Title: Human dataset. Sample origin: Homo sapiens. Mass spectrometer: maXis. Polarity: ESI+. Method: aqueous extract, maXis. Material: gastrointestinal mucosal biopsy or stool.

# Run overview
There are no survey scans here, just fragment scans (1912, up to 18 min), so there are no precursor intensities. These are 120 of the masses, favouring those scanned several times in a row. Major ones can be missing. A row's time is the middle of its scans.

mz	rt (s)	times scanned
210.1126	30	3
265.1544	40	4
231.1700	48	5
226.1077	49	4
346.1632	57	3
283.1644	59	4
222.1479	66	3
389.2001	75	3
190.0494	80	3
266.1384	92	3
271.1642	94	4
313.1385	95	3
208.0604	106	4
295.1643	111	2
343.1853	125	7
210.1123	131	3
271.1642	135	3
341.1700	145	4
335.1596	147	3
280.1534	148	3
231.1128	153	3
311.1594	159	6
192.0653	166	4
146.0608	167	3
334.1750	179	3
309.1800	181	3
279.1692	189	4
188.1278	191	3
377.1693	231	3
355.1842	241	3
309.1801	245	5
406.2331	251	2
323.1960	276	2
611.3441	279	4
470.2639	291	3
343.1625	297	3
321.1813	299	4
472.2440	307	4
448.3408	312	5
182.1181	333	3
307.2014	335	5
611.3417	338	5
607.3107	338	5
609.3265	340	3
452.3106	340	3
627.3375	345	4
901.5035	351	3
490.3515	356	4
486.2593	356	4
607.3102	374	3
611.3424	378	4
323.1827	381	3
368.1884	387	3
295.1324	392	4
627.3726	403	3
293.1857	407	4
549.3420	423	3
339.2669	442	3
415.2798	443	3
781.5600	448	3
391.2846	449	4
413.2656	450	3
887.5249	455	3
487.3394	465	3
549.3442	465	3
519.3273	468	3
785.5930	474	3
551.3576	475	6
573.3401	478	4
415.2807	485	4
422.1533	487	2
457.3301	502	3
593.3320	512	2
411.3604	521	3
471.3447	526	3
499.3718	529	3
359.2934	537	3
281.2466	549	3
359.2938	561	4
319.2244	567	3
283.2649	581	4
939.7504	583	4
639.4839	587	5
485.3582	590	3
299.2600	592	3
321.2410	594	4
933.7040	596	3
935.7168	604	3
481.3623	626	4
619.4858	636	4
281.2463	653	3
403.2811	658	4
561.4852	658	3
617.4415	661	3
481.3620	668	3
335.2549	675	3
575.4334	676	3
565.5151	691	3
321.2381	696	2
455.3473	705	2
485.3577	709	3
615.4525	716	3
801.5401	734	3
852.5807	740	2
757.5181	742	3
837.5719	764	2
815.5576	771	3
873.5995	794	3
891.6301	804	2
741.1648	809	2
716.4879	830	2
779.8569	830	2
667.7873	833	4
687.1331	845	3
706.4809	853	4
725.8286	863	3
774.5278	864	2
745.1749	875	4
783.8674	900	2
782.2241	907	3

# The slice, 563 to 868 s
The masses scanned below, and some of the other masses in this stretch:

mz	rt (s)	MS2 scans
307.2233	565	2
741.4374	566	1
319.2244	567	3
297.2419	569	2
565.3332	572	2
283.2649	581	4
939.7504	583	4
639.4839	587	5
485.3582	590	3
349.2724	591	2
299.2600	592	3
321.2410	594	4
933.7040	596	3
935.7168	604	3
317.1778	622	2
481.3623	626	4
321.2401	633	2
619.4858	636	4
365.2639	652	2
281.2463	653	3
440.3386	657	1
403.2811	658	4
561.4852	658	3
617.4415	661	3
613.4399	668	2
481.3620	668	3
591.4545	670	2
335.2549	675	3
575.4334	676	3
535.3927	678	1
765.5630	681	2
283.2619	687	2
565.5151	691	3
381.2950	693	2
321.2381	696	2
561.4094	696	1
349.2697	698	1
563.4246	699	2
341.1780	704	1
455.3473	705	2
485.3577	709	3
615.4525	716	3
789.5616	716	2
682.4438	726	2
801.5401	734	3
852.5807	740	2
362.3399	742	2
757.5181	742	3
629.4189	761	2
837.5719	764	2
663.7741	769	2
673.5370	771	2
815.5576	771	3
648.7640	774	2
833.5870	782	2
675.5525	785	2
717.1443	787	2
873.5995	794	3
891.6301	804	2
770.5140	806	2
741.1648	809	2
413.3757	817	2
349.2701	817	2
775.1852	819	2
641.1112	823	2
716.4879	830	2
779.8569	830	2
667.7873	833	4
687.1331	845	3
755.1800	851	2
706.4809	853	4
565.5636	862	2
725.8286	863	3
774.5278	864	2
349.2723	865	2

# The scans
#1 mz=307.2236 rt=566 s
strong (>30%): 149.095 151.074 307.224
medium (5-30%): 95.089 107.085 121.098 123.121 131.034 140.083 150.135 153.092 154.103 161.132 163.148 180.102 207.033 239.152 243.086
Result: Low-mass fragments fit 107.085 C8H11+.

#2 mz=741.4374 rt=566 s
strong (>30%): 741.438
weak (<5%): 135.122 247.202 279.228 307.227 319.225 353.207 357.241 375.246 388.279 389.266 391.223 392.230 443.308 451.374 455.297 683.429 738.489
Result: No annotation.

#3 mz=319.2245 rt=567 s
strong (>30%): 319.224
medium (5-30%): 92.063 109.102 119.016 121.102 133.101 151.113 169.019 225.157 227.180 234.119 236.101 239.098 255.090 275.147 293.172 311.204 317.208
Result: Ion formula C18H32NaO3+; adduct and structure open. This ion alone may not settle the call.

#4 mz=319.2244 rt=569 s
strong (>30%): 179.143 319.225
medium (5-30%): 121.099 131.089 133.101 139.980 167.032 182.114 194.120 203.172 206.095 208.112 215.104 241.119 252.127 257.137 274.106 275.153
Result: Ion formula C18H32NaO3+; adduct and structure open. This ion alone may not settle the call. Some main peaks are unassigned, so the spectrum may be mixed.

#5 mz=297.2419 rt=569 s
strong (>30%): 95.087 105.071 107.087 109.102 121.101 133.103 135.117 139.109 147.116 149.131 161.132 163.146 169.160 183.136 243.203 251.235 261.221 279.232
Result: Ion formula C18H33O3+; adduct and structure open.

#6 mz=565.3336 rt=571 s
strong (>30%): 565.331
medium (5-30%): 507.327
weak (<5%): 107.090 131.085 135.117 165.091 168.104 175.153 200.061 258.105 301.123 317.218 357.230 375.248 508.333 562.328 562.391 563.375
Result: Low-mass fragments fit 135.117 C10H15+, 131.085 C10H11+.

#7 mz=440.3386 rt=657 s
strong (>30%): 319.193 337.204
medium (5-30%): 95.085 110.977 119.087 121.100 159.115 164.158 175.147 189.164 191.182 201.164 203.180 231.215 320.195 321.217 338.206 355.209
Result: Low-mass fragments fit 95.085 C7H11+.

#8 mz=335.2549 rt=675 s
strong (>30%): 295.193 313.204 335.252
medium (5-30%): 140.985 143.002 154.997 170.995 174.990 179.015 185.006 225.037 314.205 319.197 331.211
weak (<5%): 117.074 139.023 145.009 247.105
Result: Not annotated.

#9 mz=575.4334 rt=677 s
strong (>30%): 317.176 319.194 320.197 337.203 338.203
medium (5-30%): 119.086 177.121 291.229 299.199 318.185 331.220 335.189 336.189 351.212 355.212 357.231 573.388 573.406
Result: Low-mass fragments fit 119.086 C9H11+.

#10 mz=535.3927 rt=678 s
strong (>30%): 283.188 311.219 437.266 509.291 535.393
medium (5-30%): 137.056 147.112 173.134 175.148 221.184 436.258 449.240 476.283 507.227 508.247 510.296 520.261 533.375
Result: Low-mass fragments fit 147.112 C6H15N2O2+.

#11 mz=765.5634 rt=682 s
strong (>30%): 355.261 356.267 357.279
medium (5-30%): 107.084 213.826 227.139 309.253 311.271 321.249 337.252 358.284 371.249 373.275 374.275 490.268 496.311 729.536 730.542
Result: Best ion formula, uncertain: C48H77O7+. This scan alone may not settle the call.

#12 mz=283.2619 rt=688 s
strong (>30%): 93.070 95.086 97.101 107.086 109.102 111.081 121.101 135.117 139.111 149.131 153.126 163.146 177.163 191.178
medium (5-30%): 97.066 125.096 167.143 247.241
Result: Ion C18H35O2+, likely [M+H]+ of C18H34O2; structure open. (p = 0.85). Likely class: Fatty Acyls.
Fragment ions: 93.070 C7H9+ | 95.086 C7H11+ | 97.101 C7H13+ | 107.086 C8H11+ | 109.102 C8H13+ | 111.081 C7H11O+ | 121.101 C9H13+ | 125.096 C8H13O+ | 135.117 C10H15+ | 139.111 C9H15O+ | 167.143 C11H19O+ | 247.241 C18H31+

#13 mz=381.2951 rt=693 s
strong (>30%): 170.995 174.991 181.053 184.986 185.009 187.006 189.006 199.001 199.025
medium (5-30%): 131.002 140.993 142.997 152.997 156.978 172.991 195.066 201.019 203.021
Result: Low-mass fragments fit 142.997 C5H3O5+.

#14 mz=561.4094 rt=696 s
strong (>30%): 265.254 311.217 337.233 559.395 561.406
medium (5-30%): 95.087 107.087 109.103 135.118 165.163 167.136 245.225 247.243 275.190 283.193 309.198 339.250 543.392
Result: Low-mass fragments fit 135.118 C10H15+.

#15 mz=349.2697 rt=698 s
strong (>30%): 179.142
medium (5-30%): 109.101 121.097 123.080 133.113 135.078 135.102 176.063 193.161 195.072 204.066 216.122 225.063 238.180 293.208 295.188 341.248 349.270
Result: Losses from the precursor: C4H8 to 293.208. Low-mass fragments fit 135.102 C6H15O3+, 121.097 C4H13N2O2+, 109.101 C8H13+.

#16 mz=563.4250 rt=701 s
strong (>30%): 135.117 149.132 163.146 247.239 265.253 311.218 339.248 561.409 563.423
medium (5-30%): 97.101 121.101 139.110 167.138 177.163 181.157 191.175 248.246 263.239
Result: Low-mass fragments fit 149.132 C11H17+, 135.117 C10H15+, 121.101 C9H13+, 97.101 C7H13+.

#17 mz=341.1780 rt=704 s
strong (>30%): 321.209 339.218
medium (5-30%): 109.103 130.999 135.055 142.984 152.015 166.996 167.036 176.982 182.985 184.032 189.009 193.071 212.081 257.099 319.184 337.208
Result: Unknown.

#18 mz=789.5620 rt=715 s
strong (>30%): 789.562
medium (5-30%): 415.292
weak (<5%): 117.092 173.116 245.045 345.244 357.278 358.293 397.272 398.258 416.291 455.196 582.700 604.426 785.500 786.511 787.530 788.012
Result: Ion formula C48H78NaO7+; adduct and structure open. This ion alone may not settle the call.

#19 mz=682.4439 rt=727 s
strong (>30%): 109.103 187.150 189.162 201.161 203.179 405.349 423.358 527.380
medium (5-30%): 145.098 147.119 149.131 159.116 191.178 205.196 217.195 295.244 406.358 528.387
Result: Low-mass fragments fit 159.116 C12H15+.

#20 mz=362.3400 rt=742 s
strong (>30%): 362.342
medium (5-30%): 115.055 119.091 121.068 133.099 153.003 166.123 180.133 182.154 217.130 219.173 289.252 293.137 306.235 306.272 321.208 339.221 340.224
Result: Low-mass fragments fit 166.123 C10H16NO+, 115.055 C9H7+.

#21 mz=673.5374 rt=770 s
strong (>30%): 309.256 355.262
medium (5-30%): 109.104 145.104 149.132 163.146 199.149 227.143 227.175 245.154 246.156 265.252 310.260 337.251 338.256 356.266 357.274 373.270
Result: Ion C42H73O6+, likely [M+H]+ of C42H72O6; structure open. (p = 0.95).
Structure candidates for C42H72O6 [M+H]+, most likely first: CCCCCCC(O)CCCCCCCCCCC(=O)OC1CCC2(C)C(CCC3C2CC(=O)C2(C)C(C(C)CCC(=O)O)CCC32)C1 (in silico) 9% | CCCCCCCCC=CCCCCCCCC(=O)OC1CCC2(C)C(C1)CC(O)C1C2CC(O)C2(C)C(C(C)CCC(=O)O)CCC12 7% | something else 84%
Fragment ions: 149.132 C11H17+ | 199.149 C15H19+ | 227.143 C16H19O+ | 245.154 C16H21O2+ | 265.252 C18H33O+ | 309.256 C23H33+ | 337.251 C24H33O+ | 355.262 C24H35O2+

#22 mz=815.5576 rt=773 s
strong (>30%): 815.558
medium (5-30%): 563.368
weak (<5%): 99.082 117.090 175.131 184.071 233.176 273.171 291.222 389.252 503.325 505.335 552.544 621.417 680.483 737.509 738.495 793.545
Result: Best ion formula, uncertain: C46H81NaO8P+. This ion alone may not settle the call.

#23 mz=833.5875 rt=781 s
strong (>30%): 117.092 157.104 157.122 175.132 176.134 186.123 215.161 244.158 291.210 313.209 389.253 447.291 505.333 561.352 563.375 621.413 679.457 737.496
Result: Low-mass fragments fit 117.092 C6H13O2+.

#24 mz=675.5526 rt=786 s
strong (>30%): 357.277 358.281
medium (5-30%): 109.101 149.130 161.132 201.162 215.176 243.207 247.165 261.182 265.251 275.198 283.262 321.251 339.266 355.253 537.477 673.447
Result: Low-mass fragments fit 161.132 C12H17+, 109.101 C8H13+.

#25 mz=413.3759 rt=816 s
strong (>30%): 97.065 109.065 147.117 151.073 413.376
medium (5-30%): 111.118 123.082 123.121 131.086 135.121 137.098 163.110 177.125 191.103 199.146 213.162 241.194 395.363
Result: Ion formula C29H49O+; adduct and structure open.

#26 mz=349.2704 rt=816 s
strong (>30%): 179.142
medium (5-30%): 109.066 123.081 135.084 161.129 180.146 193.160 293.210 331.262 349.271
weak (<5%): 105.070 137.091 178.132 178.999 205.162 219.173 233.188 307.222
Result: Ion C22H37O3+, likely [M+H]+ of C22H36O3; structure open. This scan alone may not settle the call. (p = 0.88).
Structure candidates for C22H36O3 [M+H]+, most likely first: 12,15-Epoxy-13,14-dimethyleicosa-10,12,14-trienoic acid, CCCCCc1oc(C=CCCCCCCCCC(=O)O)c(C)c1C 45% | 10-(4-octylfuran-3-yl)dec-8-enoic acid, CCCCCCCCc1cocc1CC=CCCCCCCC(=O)O 4% | something else 51%
Fragment ions: 123.081 C8H11O+ | 179.142 C12H19O+ | 219.173 C15H23O+ | 293.210 C18H29O3+ | 331.262 C22H35O2+ | 349.271 precursor

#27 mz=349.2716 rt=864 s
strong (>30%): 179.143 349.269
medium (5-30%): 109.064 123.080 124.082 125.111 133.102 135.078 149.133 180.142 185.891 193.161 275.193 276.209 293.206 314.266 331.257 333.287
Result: Best ion formula, uncertain: C22H37O3+. (p = 0.83).
Structure candidates for C22H36O3 [M+H]+, most likely first: CCCC=Cc1oc(CCCCCCCCCCC(=O)O)c(C)c1C 20% | 12,15-Epoxy-13,14-dimethyleicosa-10,12,14-trienoic acid, CCCCCc1oc(C=CCCCCCCCCC(=O)O)c(C)c1C 14% | something else 66%
Fragment ions: 109.064 C7H9O+ | 123.080 C8H11O+ | 149.133 C11H17+ | 179.143 C12H19O+

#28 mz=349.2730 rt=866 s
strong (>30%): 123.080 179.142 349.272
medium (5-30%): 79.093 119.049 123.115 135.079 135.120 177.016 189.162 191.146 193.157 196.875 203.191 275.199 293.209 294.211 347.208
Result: Ion formula C22H37O3+; adduct and structure open. (p = 0.92).
Structure candidates, most likely first: CCCC=Cc1oc(CCCCCCCCCCC(=O)O)c(C)c1C as [M+H]+ 8% | 12,15-Epoxy-13,14-dimethyleicosa-10,12,14-trienoic acid, CCCCCc1oc(C=CCCCCCCCCC(=O)O)c(C)c1C as [M+H]+ 8% | CC(=O)OCC=C(C)CCC=C(C)CCC=C(C)CCC1OC1(C)C as [M+H]+ 6% | Amphidinin A, C=C(C)CC=CC1OC(C)(CC(=C)C(C)CC(O)CC(O)CO)CC1C as [M+H-H2O]+ 4% | something else 74%
Fragment ions: 119.049 C8H7O+ | 123.080 C8H11O+ | 179.142 C12H19O+ | 275.199 C18H27O2+ | 293.209 C18H29O3+ | 349.272 precursor

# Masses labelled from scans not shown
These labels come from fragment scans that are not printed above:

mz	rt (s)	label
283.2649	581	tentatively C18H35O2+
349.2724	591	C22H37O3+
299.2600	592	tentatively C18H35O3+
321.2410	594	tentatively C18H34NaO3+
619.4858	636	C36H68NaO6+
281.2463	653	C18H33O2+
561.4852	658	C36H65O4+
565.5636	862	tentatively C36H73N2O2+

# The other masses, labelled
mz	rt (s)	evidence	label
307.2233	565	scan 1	unknown
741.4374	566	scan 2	unknown
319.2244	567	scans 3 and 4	probably C18H32NaO3+
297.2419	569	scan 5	probably C18H33O3+
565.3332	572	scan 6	unknown
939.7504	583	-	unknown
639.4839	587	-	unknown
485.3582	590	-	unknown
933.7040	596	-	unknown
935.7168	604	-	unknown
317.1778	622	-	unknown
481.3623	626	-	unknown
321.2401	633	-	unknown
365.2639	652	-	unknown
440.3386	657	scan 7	unknown
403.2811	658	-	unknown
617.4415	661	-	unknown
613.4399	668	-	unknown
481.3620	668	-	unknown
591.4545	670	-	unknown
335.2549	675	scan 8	unknown
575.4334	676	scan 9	unknown
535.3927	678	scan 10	unknown
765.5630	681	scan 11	tentatively C48H77O7+
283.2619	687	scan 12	probably C18H34O2 [M+H]+
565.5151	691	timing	probably [2M+H]+ of the molecule that gives 283.2619 (C18H34O2)
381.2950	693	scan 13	unknown
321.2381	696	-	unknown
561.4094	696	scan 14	unknown
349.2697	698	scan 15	unknown
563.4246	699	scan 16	unknown
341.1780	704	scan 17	unknown
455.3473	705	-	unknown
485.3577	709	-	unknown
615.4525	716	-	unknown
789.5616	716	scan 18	probably C48H78NaO7+
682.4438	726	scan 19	unknown
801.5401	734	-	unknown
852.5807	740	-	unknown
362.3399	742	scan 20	unknown
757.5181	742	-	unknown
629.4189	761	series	likely an ethoxylated polymer, one of a series 44.026 Da apart in neutral mass
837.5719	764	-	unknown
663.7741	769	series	likely an ethoxylated polymer, one of a series 44.026 Da apart in neutral mass
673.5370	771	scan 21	probably C42H72O6 [M+H]+
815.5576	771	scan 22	tentatively C46H81NaO8P+
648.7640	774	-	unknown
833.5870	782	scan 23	unknown
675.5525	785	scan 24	unknown
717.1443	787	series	likely an ethoxylated polymer, one of a series 44.026 Da apart in neutral mass
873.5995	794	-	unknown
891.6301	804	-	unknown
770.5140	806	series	likely an ethoxylated polymer, one of a series 44.026 Da apart in neutral mass
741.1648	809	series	likely an ethoxylated polymer, one of a series 44.026 Da apart in neutral mass
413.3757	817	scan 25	probably C29H49O+
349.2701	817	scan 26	probably C22H36O3 [M+H]+
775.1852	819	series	likely an ethoxylated polymer, one of a series 44.026 Da apart in neutral mass
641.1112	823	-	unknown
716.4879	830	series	likely an ethoxylated polymer, one of a series 44.026 Da apart in neutral mass
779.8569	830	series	likely an ethoxylated polymer, one of a series 44.026 Da apart in neutral mass
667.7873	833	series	likely an ethoxylated polymer, one of a series 44.026 Da apart in neutral mass
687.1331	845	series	likely an ethoxylated polymer, one of a series 44.026 Da apart in neutral mass
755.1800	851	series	likely an ethoxylated polymer, one of a series 44.026 Da apart in neutral mass
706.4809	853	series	likely an ethoxylated polymer, one of a series 44.026 Da apart in neutral mass
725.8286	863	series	likely an ethoxylated polymer, one of a series 44.026 Da apart in neutral mass
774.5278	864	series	likely an ethoxylated polymer, one of a series 44.026 Da apart in neutral mass
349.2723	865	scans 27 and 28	tentatively C22H37O3+

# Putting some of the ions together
- At 687 s, 2 masses probably come from one molecule, C18H34O2: 283.2619 [M+H]+ and 565.5151 [2M+H]+.